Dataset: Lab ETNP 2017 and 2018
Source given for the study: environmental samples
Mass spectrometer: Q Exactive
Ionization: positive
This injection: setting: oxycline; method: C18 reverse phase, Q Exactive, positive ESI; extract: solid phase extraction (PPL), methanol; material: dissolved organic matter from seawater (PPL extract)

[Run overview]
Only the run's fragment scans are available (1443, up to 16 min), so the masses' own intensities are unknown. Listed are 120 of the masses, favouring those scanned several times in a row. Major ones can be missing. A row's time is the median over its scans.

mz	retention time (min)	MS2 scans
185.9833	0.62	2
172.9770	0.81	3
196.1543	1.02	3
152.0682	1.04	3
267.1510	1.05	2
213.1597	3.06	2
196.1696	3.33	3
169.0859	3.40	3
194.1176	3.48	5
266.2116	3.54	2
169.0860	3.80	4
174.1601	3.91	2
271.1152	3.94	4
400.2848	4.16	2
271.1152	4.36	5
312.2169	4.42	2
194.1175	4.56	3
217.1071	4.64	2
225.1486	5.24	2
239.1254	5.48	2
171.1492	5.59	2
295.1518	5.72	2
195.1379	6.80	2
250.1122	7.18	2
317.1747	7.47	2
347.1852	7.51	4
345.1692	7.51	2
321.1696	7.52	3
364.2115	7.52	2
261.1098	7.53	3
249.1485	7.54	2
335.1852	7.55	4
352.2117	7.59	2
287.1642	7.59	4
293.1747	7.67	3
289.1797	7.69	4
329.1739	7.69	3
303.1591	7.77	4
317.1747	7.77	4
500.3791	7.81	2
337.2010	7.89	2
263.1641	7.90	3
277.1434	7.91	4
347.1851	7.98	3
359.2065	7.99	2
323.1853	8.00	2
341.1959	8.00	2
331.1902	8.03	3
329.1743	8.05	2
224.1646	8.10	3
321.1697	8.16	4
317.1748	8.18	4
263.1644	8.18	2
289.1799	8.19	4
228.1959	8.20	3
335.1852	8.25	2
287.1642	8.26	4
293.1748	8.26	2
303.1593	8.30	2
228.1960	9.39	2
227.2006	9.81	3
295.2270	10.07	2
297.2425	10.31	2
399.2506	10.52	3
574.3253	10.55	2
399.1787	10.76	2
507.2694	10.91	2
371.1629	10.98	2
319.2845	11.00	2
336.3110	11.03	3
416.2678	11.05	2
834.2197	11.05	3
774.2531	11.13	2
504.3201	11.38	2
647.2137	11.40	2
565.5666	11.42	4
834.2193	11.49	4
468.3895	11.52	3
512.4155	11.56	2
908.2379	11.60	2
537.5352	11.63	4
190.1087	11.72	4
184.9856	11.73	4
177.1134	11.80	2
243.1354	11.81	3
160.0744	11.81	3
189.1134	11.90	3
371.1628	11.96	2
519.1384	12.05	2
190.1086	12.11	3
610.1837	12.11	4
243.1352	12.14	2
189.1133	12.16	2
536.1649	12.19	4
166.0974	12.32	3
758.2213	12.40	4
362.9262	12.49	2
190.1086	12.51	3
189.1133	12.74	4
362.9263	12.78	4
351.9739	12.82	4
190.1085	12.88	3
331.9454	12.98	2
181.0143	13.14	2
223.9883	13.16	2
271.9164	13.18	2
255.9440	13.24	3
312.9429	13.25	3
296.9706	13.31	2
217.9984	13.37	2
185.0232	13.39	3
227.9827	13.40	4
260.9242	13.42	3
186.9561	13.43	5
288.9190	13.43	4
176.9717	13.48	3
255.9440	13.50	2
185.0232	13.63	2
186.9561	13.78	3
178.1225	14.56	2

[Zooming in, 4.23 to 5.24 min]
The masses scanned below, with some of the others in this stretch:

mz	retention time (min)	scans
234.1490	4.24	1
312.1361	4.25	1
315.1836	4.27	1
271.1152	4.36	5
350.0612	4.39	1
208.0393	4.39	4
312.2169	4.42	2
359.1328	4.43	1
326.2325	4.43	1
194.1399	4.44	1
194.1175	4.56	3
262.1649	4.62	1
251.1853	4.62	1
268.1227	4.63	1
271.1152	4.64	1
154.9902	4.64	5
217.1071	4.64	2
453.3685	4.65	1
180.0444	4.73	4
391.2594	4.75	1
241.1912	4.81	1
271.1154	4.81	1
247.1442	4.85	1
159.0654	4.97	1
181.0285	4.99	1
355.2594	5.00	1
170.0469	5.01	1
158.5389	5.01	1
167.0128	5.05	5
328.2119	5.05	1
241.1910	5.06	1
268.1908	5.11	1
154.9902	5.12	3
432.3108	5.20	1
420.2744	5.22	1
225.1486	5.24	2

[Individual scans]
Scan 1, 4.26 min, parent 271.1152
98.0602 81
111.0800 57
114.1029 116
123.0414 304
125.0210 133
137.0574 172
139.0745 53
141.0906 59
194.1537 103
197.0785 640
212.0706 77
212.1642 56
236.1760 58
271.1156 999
Best ion formula, uncertain: C11H20NaO6+. Estimated probability 0.52.
Assigned peaks: m/z 111.0800 C7H11O+; m/z 123.0414 C5H8NaO2+; m/z 125.0210 C4H6NaO3+; m/z 137.0574 C6H10NaO2+; m/z 139.0745 C8H11O2+; m/z 141.0906 C8H13O2+; m/z 197.0785 C8H14NaO4+; m/z 271.1156 precursor

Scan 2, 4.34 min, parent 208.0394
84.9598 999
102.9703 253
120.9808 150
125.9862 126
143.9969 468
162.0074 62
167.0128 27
Likely calcium adduct ion: CaC7H10N3O2+. Estimated probability 0.80.

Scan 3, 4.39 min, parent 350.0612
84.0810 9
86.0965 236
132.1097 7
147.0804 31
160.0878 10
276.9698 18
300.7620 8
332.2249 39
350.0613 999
Formula candidates: C17H17ClNO3S+ 0.13. Fragments with one fitting formula: 86.0965 C5H12N+. Often a marker: 86.0965 (leucine or isoleucine immonium); isomers are possible.

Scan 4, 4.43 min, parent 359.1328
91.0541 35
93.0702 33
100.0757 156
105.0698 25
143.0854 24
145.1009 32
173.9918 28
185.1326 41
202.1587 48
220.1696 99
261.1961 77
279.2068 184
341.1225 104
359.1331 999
Best ion formula, uncertain: C16H23O9+. This scan alone may not settle the call.

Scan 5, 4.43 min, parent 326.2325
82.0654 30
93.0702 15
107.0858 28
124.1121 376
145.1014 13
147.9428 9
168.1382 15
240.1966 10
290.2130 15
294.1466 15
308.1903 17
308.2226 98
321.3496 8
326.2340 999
C18H32NO4+; most likely C18H31NO4 as [M+H]+. No structure assigned. Estimated probability 0.73.
Assigned peaks: m/z 82.0654 C5H8N+; m/z 93.0702 C7H9+; m/z 107.0858 C8H11+; m/z 124.1121 C8H14N+; m/z 168.1382 C10H18NO+; m/z 308.2226 C18H30NO3+; m/z 326.2340 precursor

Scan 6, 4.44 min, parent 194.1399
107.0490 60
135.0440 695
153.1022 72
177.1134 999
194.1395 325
C9H16N5+; most likely C9H15N5 as [M+H]+. No structure assigned. Estimated probability 0.75.

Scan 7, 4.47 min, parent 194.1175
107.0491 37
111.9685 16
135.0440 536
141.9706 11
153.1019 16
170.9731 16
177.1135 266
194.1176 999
Composition C11H16NO2+; not identified further. This scan alone may not settle the call. Estimated probability 0.96.
Assigned peaks: m/z 107.0491 C7H7O+; m/z 135.0440 C8H7O2+; m/z 194.1176 precursor

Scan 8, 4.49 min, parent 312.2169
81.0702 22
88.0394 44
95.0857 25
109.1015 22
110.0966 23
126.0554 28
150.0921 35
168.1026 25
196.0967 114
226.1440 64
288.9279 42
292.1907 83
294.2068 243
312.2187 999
Composition C17H30NO4+; not identified further. Estimated probability 0.99.
Assigned peaks: m/z 81.0702 C6H9+; m/z 88.0394 C3H6NO2+; m/z 95.0857 C7H11+; m/z 109.1015 C8H13+; m/z 110.0966 C7H12N+; m/z 126.0554 C6H8NO2+; m/z 150.0921 C9H12NO+; m/z 168.1026 C9H14NO2+; m/z 196.0967 C10H14NO3+; m/z 226.1440 C12H20NO3+; m/z 294.2068 C17H28NO3+; m/z 312.2187 precursor

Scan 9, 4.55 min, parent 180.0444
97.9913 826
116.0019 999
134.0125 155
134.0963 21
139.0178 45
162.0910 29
Likely calcium adduct ion: CaC6H10N3O+. Estimated probability 0.90.

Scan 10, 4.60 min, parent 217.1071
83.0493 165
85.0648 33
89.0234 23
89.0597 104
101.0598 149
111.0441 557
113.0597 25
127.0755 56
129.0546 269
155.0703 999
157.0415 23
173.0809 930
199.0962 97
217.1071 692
Composition C10H17O5+; not identified further. Estimated probability 0.99.
Assigned peaks: m/z 83.0493 C5H7O+; m/z 89.0597 C4H9O2+; m/z 101.0598 C5H9O2+; m/z 111.0441 C6H7O2+; m/z 127.0755 C7H11O2+; m/z 129.0546 C6H9O3+; m/z 155.0703 C8H11O3+; m/z 173.0809 C8H13O4+; m/z 199.0962 C10H15O4+; m/z 217.1071 precursor

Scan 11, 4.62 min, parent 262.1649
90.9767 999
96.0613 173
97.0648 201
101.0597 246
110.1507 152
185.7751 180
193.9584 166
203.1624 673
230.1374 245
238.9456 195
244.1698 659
Best ion formula, uncertain: C12H24NO5+. Another ion of the same compound would help confirm this.

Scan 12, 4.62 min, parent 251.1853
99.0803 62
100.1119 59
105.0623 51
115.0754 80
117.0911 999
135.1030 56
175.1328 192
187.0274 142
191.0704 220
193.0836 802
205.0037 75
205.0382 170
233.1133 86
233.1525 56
Composition C12H27O5+; not identified further. This scan alone may not settle the call.

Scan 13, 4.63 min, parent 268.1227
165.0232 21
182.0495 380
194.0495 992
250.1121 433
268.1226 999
C11H18N5OS+; most likely C11H17N5OS as [M+H]+. No structure assigned. Estimated probability 0.98.
Chance of each structure for C11H17N5OS [M+H]+: CSc1nc(NCCC(C)(C)O)c2[nH]cnc2n1 (in silico), p=0.10; something else, p=0.90
Assigned peaks: m/z 182.0495 C6H8N5S+; m/z 194.0495 C7H8N5S+; m/z 250.1121 C11H16N5S+; m/z 268.1226 precursor

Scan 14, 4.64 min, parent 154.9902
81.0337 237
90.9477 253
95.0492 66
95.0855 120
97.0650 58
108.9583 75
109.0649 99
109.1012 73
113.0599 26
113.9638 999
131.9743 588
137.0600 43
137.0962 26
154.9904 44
Likely iron adduct ion: FeC4H7N2O+. Estimated probability 0.92.

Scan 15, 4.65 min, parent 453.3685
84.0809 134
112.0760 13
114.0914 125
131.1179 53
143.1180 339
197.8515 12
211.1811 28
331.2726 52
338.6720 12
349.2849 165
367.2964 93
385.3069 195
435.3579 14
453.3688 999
Composition C26H49N2O4+; not identified further. Estimated probability 0.99.
Assigned peaks: m/z 84.0809 C5H10N+; m/z 114.0914 C6H12NO+; m/z 131.1179 C6H15N2O+; m/z 143.1180 C7H15N2O+; m/z 211.1811 C12H23N2O+; m/z 349.2849 C21H37N2O2+; m/z 367.2964 C21H39N2O3+; m/z 385.3069 C21H41N2O4+; m/z 435.3579 C26H47N2O3+; m/z 453.3688 precursor

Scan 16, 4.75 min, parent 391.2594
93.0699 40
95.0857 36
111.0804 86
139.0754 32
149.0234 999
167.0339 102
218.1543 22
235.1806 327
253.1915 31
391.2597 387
Best ion formula, uncertain: C22H35N2O4+. Estimated probability 0.69.
Assigned peaks: m/z 111.0804 C7H11O+; m/z 149.0234 C8H5O3+; m/z 167.0339 C8H7O4+; m/z 235.1806 C14H23N2O+; m/z 391.2597 precursor

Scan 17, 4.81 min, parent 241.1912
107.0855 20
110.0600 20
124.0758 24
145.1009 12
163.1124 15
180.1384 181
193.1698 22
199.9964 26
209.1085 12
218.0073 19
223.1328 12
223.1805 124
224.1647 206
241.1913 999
Composition C13H25N2O2+; not identified further. Estimated probability 0.98.
Assigned peaks: m/z 107.0855 C8H11+; m/z 110.0600 C6H8NO+; m/z 124.0758 C7H10NO+; m/z 145.1009 C11H13+; m/z 163.1124 C11H15O+; m/z 180.1384 C11H18NO+; m/z 193.1698 C12H21N2+; m/z 223.1805 C13H23N2O+; m/z 224.1647 C13H22NO2+; m/z 241.1913 precursor

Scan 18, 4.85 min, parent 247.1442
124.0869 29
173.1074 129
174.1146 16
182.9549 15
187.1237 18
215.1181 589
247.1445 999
Composition C14H19N2O2+; not identified further. Estimated probability 0.99.
Assigned peaks: m/z 173.1074 C11H13N2+; m/z 215.1181 C13H15N2O+; m/z 247.1445 precursor

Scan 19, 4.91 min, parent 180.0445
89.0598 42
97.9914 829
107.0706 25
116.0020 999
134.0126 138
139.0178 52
Likely calcium adduct ion: CaC6H10N3O+. Estimated probability 0.90.

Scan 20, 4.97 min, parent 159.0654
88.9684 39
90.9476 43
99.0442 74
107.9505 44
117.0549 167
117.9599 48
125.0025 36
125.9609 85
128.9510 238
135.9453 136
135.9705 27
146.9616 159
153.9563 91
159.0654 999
Best ion formula, uncertain: C7H11O4+. This scan alone may not settle the call.

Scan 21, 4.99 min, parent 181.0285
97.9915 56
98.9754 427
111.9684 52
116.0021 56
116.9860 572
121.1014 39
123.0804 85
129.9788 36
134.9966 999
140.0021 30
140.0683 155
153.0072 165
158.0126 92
Likely inorganic or metal-containing ion. Estimated probability 0.80.

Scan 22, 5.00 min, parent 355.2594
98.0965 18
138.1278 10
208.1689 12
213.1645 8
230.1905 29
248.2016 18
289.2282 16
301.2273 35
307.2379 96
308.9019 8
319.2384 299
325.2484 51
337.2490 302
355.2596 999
C19H35N2O4+; most likely C19H34N2O4 as [M+H]+. No structure assigned. Estimated probability 0.86.
Assigned peaks: m/z 98.0965 C6H12N+; m/z 230.1905 C16H24N+; m/z 248.2016 C16H26NO+; m/z 289.2282 C18H29N2O+; m/z 301.2273 C19H29N2O+; m/z 307.2379 C18H31N2O2+; m/z 319.2384 C19H31N2O2+; m/z 325.2484 C18H33N2O3+; m/z 337.2490 C19H33N2O3+; m/z 355.2596 precursor

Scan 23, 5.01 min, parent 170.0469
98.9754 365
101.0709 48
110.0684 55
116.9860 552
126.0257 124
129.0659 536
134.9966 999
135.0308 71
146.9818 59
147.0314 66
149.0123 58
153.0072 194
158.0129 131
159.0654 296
Likely calcium adduct ion: CaC4H13NO2Na+. Estimated probability 0.61.

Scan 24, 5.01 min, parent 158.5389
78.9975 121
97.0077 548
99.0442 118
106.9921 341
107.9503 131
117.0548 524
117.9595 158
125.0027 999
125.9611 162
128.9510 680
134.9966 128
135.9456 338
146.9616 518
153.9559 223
Likely inorganic or metal-containing ion. Estimated probability 0.80.

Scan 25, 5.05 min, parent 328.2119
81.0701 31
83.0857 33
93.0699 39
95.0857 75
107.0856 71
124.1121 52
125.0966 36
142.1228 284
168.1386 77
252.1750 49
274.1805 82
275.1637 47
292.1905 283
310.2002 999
Composition C17H30NO5+; not identified further.

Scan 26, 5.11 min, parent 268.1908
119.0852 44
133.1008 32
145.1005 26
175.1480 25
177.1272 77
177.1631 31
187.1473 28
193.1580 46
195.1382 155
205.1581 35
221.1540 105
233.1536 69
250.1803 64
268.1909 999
Composition C15H26NO3+; not identified further. Estimated probability 1.00.
Assigned peaks: m/z 119.0852 C9H11+; m/z 133.1008 C10H13+; m/z 145.1005 C11H13+; m/z 175.1480 C13H19+; m/z 177.1272 C12H17O+; m/z 177.1631 C13H21+; m/z 187.1473 C14H19+; m/z 193.1580 C13H21O+; m/z 195.1382 C12H19O2+; m/z 205.1581 C14H21O+; m/z 221.1540 C14H21O2+; m/z 233.1536 C15H21O2+; m/z 250.1803 C15H24NO2+; m/z 268.1909 precursor

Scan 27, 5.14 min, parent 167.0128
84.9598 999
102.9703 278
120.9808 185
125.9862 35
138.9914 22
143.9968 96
Likely inorganic or metal-containing ion. Estimated probability 0.80.

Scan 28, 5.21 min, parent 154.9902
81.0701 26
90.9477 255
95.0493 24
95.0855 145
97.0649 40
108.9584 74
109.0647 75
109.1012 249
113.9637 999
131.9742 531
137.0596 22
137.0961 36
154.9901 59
Likely iron adduct ion: FeC4H7N2O+. Estimated probability 0.92.

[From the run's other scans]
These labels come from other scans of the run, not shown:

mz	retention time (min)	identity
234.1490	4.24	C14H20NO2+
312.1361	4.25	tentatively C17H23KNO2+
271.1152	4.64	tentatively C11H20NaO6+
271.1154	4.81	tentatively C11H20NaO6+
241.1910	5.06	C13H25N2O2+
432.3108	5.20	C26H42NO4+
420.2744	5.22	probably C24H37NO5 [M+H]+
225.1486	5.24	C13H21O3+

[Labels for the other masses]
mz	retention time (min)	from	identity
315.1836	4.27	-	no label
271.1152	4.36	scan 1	tentatively C11H20NaO6+
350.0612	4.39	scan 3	no label
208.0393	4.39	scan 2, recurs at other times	probably a calcium adduct ion (perhaps background, or a peak's tail)
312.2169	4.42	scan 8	C17H30NO4+
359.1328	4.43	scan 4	tentatively C16H23O9+
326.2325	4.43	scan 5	probably C18H31NO4 [M+H]+
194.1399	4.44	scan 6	probably C9H15N5 [M+H]+
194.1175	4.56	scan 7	probably C11H16NO2+
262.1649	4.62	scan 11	tentatively C12H24NO5+
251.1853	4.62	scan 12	probably C12H27O5+
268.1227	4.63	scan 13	probably C11H17N5OS [M+H]+
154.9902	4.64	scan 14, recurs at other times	probably an iron adduct ion (perhaps background, or a peak's tail)
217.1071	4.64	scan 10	C10H17O5+
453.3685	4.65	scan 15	C26H49N2O4+
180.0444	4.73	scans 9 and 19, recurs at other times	probably a calcium adduct ion (perhaps background, or a peak's tail)
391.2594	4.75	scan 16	tentatively C22H35N2O4+
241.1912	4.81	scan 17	C13H25N2O2+
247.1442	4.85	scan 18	C14H19N2O2+
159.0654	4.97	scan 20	tentatively C7H11O4+
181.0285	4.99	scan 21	probably an inorganic or metal-containing ion
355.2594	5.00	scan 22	probably C19H34N2O4 [M+H]+
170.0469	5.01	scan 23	probably a calcium adduct ion
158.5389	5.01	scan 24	probably an inorganic or metal-containing ion
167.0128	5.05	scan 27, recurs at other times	probably an inorganic or metal-containing ion (perhaps background, or a peak's tail)
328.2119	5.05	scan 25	probably C17H30NO5+
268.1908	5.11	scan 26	C15H26NO3+
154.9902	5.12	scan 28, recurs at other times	probably an iron adduct ion (perhaps background, or a peak's tail)